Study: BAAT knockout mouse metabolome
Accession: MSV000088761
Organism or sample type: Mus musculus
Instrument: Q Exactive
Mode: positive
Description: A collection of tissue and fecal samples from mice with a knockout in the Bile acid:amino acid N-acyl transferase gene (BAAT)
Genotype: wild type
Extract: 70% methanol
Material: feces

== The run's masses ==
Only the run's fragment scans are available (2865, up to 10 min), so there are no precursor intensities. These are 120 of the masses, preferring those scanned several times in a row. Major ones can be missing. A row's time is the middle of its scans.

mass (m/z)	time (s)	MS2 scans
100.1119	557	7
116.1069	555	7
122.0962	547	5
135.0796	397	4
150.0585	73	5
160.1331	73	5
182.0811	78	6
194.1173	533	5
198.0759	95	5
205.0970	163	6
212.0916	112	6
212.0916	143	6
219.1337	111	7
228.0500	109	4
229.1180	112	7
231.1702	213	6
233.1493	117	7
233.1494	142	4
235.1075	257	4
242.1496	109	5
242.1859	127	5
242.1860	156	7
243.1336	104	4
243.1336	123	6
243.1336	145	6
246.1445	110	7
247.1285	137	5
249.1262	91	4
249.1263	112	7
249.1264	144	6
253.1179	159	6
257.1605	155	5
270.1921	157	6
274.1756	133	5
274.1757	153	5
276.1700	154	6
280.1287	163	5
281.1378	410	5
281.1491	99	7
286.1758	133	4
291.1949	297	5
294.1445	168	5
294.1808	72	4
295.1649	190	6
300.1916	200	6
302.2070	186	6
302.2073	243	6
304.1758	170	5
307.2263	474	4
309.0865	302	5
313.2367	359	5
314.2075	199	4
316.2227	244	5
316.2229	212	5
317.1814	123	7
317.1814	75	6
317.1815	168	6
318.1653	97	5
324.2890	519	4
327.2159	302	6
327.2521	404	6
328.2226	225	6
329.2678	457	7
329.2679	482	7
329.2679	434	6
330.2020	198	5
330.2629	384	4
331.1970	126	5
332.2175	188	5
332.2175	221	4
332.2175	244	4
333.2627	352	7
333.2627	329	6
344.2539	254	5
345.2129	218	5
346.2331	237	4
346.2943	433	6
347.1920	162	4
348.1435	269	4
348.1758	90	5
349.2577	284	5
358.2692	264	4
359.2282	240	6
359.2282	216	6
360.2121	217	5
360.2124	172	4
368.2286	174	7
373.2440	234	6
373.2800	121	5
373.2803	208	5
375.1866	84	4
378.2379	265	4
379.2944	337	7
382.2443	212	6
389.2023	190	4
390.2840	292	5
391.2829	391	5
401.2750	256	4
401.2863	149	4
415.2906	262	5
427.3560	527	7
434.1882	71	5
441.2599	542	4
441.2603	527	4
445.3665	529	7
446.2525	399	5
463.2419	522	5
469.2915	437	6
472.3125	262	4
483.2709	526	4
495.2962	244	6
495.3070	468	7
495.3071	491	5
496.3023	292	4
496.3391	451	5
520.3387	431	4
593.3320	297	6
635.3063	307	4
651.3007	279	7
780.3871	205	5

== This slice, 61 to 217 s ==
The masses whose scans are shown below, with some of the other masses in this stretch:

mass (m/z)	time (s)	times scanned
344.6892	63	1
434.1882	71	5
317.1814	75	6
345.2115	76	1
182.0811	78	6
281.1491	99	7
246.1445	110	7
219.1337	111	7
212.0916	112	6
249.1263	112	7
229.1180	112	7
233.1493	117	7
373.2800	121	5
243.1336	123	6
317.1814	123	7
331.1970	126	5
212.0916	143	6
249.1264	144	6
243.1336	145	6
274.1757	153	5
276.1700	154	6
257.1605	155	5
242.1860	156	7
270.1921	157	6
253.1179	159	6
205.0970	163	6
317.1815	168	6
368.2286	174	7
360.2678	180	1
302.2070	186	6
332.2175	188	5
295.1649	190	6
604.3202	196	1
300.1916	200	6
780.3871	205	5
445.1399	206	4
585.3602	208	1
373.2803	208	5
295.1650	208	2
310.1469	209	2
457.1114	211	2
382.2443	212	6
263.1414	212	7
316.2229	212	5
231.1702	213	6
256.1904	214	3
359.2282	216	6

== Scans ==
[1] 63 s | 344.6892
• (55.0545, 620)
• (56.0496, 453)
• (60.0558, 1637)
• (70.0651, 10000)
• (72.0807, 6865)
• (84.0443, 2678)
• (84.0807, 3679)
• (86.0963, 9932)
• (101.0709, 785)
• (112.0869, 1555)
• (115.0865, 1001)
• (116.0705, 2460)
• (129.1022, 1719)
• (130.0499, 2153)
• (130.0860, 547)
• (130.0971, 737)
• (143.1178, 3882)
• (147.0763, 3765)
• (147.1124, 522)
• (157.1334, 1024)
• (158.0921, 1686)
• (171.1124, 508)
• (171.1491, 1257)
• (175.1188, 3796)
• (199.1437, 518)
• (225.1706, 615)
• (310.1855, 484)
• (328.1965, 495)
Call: Small ions: 143.1178 C7H15N2O+, 130.0971 C5H12N3O+, 130.0860 C6H12NO2+, 130.0499 C5H8NO3+, 129.1022 C6H13N2O+, 116.0705 C5H10NO2+, 115.0865 C5H11N2O+, 112.0869 C5H10N3+, 101.0709 C4H9N2O+, 86.0963 C5H12N+, 84.0807 C5H10N+, 84.0443 C4H6NO+, 72.0807 C4H10N+, 70.0651 C4H8N+, 55.0545 C4H7+.

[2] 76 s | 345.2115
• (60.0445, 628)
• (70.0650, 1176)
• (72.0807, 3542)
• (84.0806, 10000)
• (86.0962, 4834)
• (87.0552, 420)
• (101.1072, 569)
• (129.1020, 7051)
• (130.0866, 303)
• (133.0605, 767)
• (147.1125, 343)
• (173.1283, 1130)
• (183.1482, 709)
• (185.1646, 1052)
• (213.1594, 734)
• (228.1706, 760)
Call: Ion C15H29N4O5+, likely [M+H]+ of C15H28N4O5; structure open.
Fragment ions: m/z 60.0445 C2H6NO+; m/z 70.0650 C4H8N+; m/z 72.0807 C4H10N+; m/z 84.0806 C5H10N+; m/z 86.0962 C5H12N+; m/z 87.0552 C3H7N2O+; m/z 101.1072 C5H13N2+; m/z 129.1020 C6H13N2O+; m/z 133.0605 C4H9N2O3+; m/z 173.1283 C8H17N2O2+; m/z 183.1482 C10H19N2O+; m/z 185.1646 C10H21N2O+; m/z 213.1594 C11H21N2O2+; m/z 228.1706 C11H22N3O2+

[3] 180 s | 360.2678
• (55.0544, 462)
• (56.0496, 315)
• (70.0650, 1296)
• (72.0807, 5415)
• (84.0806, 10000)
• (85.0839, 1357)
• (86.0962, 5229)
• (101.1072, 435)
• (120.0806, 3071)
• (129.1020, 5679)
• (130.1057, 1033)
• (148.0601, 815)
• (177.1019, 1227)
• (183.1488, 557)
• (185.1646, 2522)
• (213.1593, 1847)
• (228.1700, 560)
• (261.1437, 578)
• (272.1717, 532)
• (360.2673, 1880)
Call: Small ions: 148.0601 C5H10NO4+, 129.1020 C6H13N2O+, 120.0806 C8H10N+, 86.0962 C5H12N+, 84.0806 C5H10N+, 72.0807 C4H10N+, 70.0650 C4H8N+.

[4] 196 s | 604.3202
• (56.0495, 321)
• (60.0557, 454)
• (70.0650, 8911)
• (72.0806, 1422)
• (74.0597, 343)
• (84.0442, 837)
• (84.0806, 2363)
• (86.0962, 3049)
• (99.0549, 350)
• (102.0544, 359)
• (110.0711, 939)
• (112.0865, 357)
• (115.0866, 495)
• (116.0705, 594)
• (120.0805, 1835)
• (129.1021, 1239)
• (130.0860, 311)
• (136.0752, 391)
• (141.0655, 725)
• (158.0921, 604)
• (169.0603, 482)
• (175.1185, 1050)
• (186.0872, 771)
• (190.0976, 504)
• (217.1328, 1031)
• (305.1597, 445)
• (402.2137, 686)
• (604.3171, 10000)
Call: Small ions: 169.0603 C7H9N2O3+, 158.0921 C6H12N3O2+, 141.0655 C6H9N2O2+, 129.1021 C6H13N2O+, 120.0805 C8H10N+, 116.0705 C5H10NO2+, 115.0866 C5H11N2O+, 110.0711 C5H8N3+, 86.0962 C5H12N+, 84.0806 C5H10N+, 84.0442 C4H6NO+, 72.0806 C4H10N+, 70.0650 C4H8N+.

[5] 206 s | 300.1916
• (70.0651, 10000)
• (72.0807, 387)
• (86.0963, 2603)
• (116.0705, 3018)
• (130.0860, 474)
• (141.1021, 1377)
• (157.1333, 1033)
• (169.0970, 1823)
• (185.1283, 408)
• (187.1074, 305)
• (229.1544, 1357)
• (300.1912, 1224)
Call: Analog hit: diprotin A | CCC(C)C(N)C(=O)N1CCCC1C(=O)NC(C(=O)O)C(C)CC | [M+H]+ | delta -42.0470 | -C3H6. So [M+H]+ of C14H25N3O4. The formula is firmer than the structure.
Fragment ions: m/z 70.0651 C4H8N+; m/z 72.0807 C4H10N+; m/z 86.0963 C5H12N+; m/z 116.0705 C5H10NO2+; m/z 141.1021 C7H13N2O+; m/z 169.0970 C8H13N2O2+; m/z 187.1074 C8H15N2O3+; m/z 229.1544 C11H21N2O3+ (C3H5NO lost); m/z 300.1912 precursor

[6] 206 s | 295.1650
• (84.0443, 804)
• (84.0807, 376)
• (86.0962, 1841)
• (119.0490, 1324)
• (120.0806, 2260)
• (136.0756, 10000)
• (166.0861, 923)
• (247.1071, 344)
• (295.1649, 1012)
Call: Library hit: H-Tyr-Leu-OH; C15H22N2O4; [M+H]+; CC(C)CC(NC(=O)C(N)Cc1ccc(O)cc1)C(=O)O. Regioisomers cannot be ruled out by MS2. (Organic acids and derivatives / Carboxylic acids and derivatives).
Fragment ions: m/z 84.0443 C4H6NO+; m/z 84.0807 C5H10N+; m/z 86.0962 C5H12N+; m/z 119.0490 C8H7O+; m/z 120.0806 C8H10N+; m/z 136.0756 C8H10NO+; m/z 166.0861 C9H12NO2+; m/z 295.1649 precursor

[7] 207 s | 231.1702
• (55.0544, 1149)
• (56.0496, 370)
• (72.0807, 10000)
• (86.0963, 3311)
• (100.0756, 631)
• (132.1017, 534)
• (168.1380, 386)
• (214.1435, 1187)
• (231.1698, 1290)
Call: Ion C11H23N2O3+, likely [M+H]+ of C11H22N2O3; structure open. Class: Carboxylic acids and derivatives.
Fragment ions: m/z 55.0544 C4H7+; m/z 72.0807 C4H10N+; m/z 86.0963 C5H12N+; m/z 100.0756 C5H10NO+; m/z 132.1017 C6H14NO2+ (C5H9NO lost); m/z 214.1435 C11H20NO3+ (NH3 lost); m/z 231.1698 precursor
Ranked candidates for C11H22N2O3 [M+H]+: Valylleucine, CC(C)CC(NC(=O)C(N)C(C)C)C(=O)O: 15%; ValylIsoleucine, CCC(C)C(NC(=O)C(N)C(C)C)C(=O)O: 9%; not listed: 76%

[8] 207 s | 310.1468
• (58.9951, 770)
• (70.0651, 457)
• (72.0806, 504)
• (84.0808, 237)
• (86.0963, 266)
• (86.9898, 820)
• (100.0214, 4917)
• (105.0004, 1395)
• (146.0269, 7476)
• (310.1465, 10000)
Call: C16H24NO3S+ fits the precursor's mass; [M+H]+ of C16H23NO3S. Structure not assigned.
Fragment ions: m/z 58.9951 C2H3S+; m/z 70.0651 C4H8N+; m/z 72.0806 C4H10N+; m/z 86.9898 C3H3OS+; m/z 100.0214 C4H6NS+; m/z 105.0004 C3H5O2S+; m/z 146.0269 C5H8NO2S+; m/z 310.1465 precursor

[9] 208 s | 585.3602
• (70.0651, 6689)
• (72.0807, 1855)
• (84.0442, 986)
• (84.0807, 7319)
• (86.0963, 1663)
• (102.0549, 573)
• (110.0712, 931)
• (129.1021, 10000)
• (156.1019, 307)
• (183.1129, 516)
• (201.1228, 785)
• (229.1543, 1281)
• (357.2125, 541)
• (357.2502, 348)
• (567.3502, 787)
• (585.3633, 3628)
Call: Tentative composition C27H49N6O8+. This spectrum alone may not be enough to confirm it.
Fragment ions: m/z 70.0651 C4H8N+; m/z 72.0807 C4H10N+; m/z 84.0442 C4H6NO+; m/z 84.0807 C5H10N+; m/z 86.0963 C5H12N+; m/z 102.0549 C4H8NO2+; m/z 110.0712 C5H8N3+; m/z 129.1021 C6H13N2O+; m/z 183.1129 C9H15N2O2+; m/z 201.1228 C9H17N2O3+; m/z 229.1543 C11H21N2O3+; m/z 357.2125 C16H29N4O5+; m/z 567.3502 C27H47N6O7+ (H2O lost); m/z 585.3633 precursor

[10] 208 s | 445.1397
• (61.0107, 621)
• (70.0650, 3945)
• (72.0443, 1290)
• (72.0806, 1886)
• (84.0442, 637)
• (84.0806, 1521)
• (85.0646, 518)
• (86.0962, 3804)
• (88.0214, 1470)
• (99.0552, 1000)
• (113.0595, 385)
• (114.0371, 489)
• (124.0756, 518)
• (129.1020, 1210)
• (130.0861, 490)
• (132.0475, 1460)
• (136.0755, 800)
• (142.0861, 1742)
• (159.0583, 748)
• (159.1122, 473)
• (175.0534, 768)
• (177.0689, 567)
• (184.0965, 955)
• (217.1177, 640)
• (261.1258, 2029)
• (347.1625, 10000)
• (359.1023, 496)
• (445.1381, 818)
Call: Ion C15H30N2O9PS+, likely [M+H]+ of C15H29N2O9PS; structure open. Class: Carboxylic acids and derivatives.
Fragment ions: m/z 61.0107 C2H5S+; m/z 70.0650 C4H8N+; m/z 72.0443 C3H6NO+; m/z 72.0806 C4H10N+; m/z 84.0442 C4H6NO+; m/z 84.0806 C5H10N+; m/z 85.0646 C5H9O+; m/z 86.0962 C5H12N+; m/z 88.0214 C3H6NS+; m/z 99.0552 C4H7N2O+; m/z 114.0371 C5H8NS+; m/z 124.0756 C7H10NO+; m/z 129.1020 C6H13N2O+; m/z 130.0861 C6H12NO2+; m/z 132.0475 C5H10NOS+; m/z 136.0755 C8H10NO+; m/z 142.0861 C7H12NO2+; m/z 159.0583 C6H11N2OS+; m/z 159.1122 C7H15N2O2+; m/z 184.0965 C9H14NO3+; m/z 261.1258 C11H21N2O3S+; m/z 347.1625 C15H27N2O5S+ (H3PO4 lost); m/z 359.1023 C11H24N2O7PS+ (C4H6O2 lost); m/z 445.1381 precursor

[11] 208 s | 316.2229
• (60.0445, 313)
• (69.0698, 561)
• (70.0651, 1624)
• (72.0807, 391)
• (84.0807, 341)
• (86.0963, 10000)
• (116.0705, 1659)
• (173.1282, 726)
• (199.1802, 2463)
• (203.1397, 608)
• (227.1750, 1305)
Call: Ion C15H30N3O4+, likely [M+H]+ of C15H29N3O4; structure open.
Fragment ions: m/z 69.0698 C5H9+; m/z 70.0651 C4H8N+; m/z 86.0963 C5H12N+; m/z 116.0705 C5H10NO2+; m/z 173.1282 C8H17N2O2+; m/z 199.1802 C11H23N2O+; m/z 203.1397 C9H19N2O3+; m/z 227.1750 C12H23N2O2+ (C3H7NO2 lost)

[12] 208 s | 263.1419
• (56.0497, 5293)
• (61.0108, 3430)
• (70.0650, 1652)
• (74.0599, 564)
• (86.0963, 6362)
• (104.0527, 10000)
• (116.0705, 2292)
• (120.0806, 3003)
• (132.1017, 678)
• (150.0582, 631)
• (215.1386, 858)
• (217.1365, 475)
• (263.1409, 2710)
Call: Ion C11H23N2O3S+, likely [M+H]+ of C11H22N2O3S; structure open. Class: Carboxylic acids and derivatives.
Fragment ions: m/z 56.0497 C3H6N+; m/z 61.0108 C2H5S+; m/z 70.0650 C4H8N+; m/z 74.0599 C3H8NO+; m/z 86.0963 C5H12N+; m/z 104.0527 C4H10NS+; m/z 116.0705 C5H10NO2+; m/z 120.0806 C8H10N+; m/z 132.1017 C6H14NO2+; m/z 150.0582 C5H12NO2S+; m/z 215.1386 C10H19N2O3+ (CH4S lost); m/z 217.1365 C10H21N2OS+ (CH2O2 lost); m/z 263.1409 precursor

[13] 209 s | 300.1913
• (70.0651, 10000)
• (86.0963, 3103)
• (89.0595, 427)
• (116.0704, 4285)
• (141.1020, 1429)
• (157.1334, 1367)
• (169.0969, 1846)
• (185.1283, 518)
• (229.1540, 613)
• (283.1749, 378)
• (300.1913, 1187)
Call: Ion C14H26N3O4+, likely [M+H]+ of C14H25N3O4; structure open. Class: Carboxylic acids and derivatives.
Fragment ions: m/z 70.0651 C4H8N+; m/z 86.0963 C5H12N+; m/z 116.0704 C5H10NO2+; m/z 141.1020 C7H13N2O+; m/z 157.1334 C8H17N2O+; m/z 169.0969 C8H13N2O2+; m/z 185.1283 C9H17N2O2+; m/z 229.1540 C11H21N2O3+ (C3H5NO lost); m/z 300.1913 precursor
Ranked candidates for C14H25N3O4 [M+H]+: Ala-Ile-Pro, CCC(C)C(NC(=O)C(C)N)C(=O)N1CCCC1C(=O)O: 21%; Ala-Leu-Pro, CC(C)CC(NC(=O)C(C)N)C(=O)N1CCCC1C(=O)O: 7%; not listed: 72%

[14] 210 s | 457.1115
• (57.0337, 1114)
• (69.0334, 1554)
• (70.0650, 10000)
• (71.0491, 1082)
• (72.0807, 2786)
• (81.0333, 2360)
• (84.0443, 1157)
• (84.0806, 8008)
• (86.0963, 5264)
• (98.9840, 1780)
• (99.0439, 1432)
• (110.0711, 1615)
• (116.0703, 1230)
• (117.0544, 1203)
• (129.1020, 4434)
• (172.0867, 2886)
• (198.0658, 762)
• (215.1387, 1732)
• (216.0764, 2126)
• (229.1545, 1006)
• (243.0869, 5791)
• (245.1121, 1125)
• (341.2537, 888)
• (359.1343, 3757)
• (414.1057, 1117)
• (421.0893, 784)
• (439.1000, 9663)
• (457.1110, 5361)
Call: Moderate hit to flavin mononucleotide, C(O)(C(O)COP(=O)(O)O)C(O)Cn1c2nc(=O)[nH]c(=O)c-2nc2cc(C)c(C)cc21; C17H21N4O9P as [M+H]+. The formula is firmer than the structure. Class: Nucleosides, nucleotides, and analogues / Flavin nucleotides.
Fragment ions: m/z 57.0337 C3H5O+; m/z 69.0334 C4H5O+; m/z 70.0650 C4H8N+; m/z 71.0491 C4H7O+; m/z 72.0807 C4H10N+; m/z 81.0333 C5H5O+; m/z 84.0806 C5H10N+; m/z 98.9840 H4O4P+; m/z 99.0439 C5H7O2+; m/z 116.0703 C5H10NO2+; m/z 117.0544 C5H9O3+; m/z 172.0867 C10H10N3+; m/z 216.0764 C11H10N3O2+; m/z 359.1343 C17H19N4O5+ (H3PO4 lost); m/z 414.1057 C16H21N3O8P+ (HNCO lost); m/z 421.0893 C17H18N4O7P+ (2 H2O lost); m/z 439.1000 C17H20N4O8P+ (H2O lost); m/z 457.1110 precursor

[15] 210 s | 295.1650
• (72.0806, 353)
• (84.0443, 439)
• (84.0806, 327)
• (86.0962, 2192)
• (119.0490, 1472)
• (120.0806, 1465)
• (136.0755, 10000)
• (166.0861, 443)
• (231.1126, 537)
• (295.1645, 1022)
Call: [M+H]+, C15H22N2O4, CC(C)CC(NC(=O)C(N)Cc1ccc(O)cc1)C(=O)O, H-Tyr-Leu-OH [level 2] Isomers are not excluded. Compound class: Organic acids and derivatives > Carboxylic acids and derivatives.
Fragment ions: m/z 72.0806 C4H10N+; m/z 84.0443 C4H6NO+; m/z 84.0806 C5H10N+; m/z 86.0962 C5H12N+; m/z 119.0490 C8H7O+; m/z 120.0806 C8H10N+; m/z 136.0755 C8H10NO+; m/z 166.0861 C9H12NO2+; m/z 295.1645 precursor

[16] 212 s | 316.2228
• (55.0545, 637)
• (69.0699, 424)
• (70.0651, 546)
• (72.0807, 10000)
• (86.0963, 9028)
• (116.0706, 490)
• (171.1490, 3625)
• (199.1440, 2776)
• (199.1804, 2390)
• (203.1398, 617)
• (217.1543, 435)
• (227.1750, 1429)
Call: Ion C15H30N3O4+, likely [M+H]+ of C15H29N3O4; structure open. Class: Polypeptides.
Fragment ions: m/z 55.0545 C4H7+; m/z 69.0699 C5H9+; m/z 70.0651 C4H8N+; m/z 72.0807 C4H10N+; m/z 86.0963 C5H12N+; m/z 116.0706 C5H10NO2+; m/z 171.1490 C9H19N2O+; m/z 199.1440 C10H19N2O2+; m/z 199.1804 C11H23N2O+; m/z 217.1543 C10H21N2O3+ (C5H9NO lost); m/z 227.1750 C12H23N2O2+ (C3H7NO2 lost)

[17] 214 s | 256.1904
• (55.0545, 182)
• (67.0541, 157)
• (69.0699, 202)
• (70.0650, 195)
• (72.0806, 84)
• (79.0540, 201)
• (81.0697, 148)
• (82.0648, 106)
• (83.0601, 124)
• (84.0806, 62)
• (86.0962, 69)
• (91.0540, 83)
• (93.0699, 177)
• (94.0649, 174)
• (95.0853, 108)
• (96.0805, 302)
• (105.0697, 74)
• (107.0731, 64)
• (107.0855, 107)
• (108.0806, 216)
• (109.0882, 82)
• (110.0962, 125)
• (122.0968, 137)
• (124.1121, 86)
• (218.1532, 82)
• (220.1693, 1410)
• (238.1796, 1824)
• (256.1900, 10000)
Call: The ion is C14H26NO3+.
Fragment ions: m/z 55.0545 C4H7+; m/z 67.0541 C5H7+; m/z 69.0699 C5H9+; m/z 70.0650 C4H8N+; m/z 72.0806 C4H10N+; m/z 79.0540 C6H7+; m/z 81.0697 C6H9+; m/z 82.0648 C5H8N+; m/z 91.0540 C7H7+; m/z 93.0699 C7H9+; m/z 94.0649 C6H8N+; m/z 95.0853 C7H11+; m/z 96.0805 C6H10N+; m/z 105.0697 C8H9+; m/z 107.0855 C8H11+; m/z 108.0806 C7H10N+; m/z 110.0962 C7H12N+; m/z 122.0968 C8H12N+; m/z 124.1121 C8H14N+; m/z 220.1693 C14H22NO+ (2 H2O lost); m/z 238.1796 C14H24NO2+ (H2O lost); m/z 256.1900 precursor

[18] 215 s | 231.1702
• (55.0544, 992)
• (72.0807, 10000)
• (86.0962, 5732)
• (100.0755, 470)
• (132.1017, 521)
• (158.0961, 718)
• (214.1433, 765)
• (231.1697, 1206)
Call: The ion is C11H23N2O3+. Class: Carboxylic acids and derivatives.
Fragment ions: m/z 55.0544 C4H7+; m/z 72.0807 C4H10N+; m/z 86.0962 C5H12N+; m/z 100.0755 C5H10NO+; m/z 132.1017 C6H14NO2+ (C5H9NO lost); m/z 214.1433 C11H20NO3+ (NH3 lost); m/z 231.1697 precursor

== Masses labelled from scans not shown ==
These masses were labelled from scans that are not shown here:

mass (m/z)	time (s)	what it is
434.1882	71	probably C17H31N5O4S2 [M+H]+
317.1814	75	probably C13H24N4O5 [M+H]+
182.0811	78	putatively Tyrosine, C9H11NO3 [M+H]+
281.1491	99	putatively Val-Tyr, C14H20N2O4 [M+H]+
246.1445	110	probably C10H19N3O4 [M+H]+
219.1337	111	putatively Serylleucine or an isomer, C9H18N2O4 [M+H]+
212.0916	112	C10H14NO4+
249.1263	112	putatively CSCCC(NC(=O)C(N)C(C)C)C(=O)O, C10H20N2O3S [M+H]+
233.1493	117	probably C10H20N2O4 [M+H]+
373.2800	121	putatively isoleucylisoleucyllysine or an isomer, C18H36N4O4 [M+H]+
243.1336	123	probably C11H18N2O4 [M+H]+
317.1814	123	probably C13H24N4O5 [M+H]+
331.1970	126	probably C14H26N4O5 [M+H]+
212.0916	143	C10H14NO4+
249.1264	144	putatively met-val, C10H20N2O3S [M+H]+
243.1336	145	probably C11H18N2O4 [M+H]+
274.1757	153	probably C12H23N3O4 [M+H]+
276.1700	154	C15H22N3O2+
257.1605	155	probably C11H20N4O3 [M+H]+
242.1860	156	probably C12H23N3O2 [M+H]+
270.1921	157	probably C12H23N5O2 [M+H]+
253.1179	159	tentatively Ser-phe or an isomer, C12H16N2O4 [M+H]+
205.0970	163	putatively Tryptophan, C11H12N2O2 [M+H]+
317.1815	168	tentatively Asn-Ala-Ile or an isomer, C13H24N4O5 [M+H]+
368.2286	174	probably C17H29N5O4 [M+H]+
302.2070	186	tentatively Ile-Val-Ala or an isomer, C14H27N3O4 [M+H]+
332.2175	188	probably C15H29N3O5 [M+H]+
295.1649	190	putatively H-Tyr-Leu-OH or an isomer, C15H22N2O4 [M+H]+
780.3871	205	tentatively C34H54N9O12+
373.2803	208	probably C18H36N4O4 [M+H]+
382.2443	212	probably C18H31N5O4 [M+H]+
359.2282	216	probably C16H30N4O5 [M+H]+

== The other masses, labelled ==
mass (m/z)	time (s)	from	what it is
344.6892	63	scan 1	unknown
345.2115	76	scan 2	probably C15H28N4O5 [M+H]+
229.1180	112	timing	probably [M+H-NH3]+ of the molecule that gives 246.1445 (C10H19N3O4)
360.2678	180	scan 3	unknown
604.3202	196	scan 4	unknown
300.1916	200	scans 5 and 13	probably C14H25N3O4 [M+H]+
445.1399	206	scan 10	probably C15H29N2O9PS [M+H]+
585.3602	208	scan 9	tentatively C27H49N6O8+
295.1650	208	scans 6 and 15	putatively H-Tyr-Leu-OH or an isomer, C15H22N2O4 [M+H]+
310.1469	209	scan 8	probably C16H23NO3S [M+H]+
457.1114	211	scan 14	tentatively flavin mononucleotide or an isomer, C17H21N4O9P [M+H]+
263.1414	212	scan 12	probably C11H22N2O3S [M+H]+
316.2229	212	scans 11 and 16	probably C15H29N3O4 [M+H]+
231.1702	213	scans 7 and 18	probably C11H22N2O3 [M+H]+
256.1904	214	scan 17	C14H26NO3+

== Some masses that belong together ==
- At 110 s, 2 masses probably come from one molecule, C10H19N3O4: 246.1445 [M+H]+ and 229.1180 [M+H-NH3]+.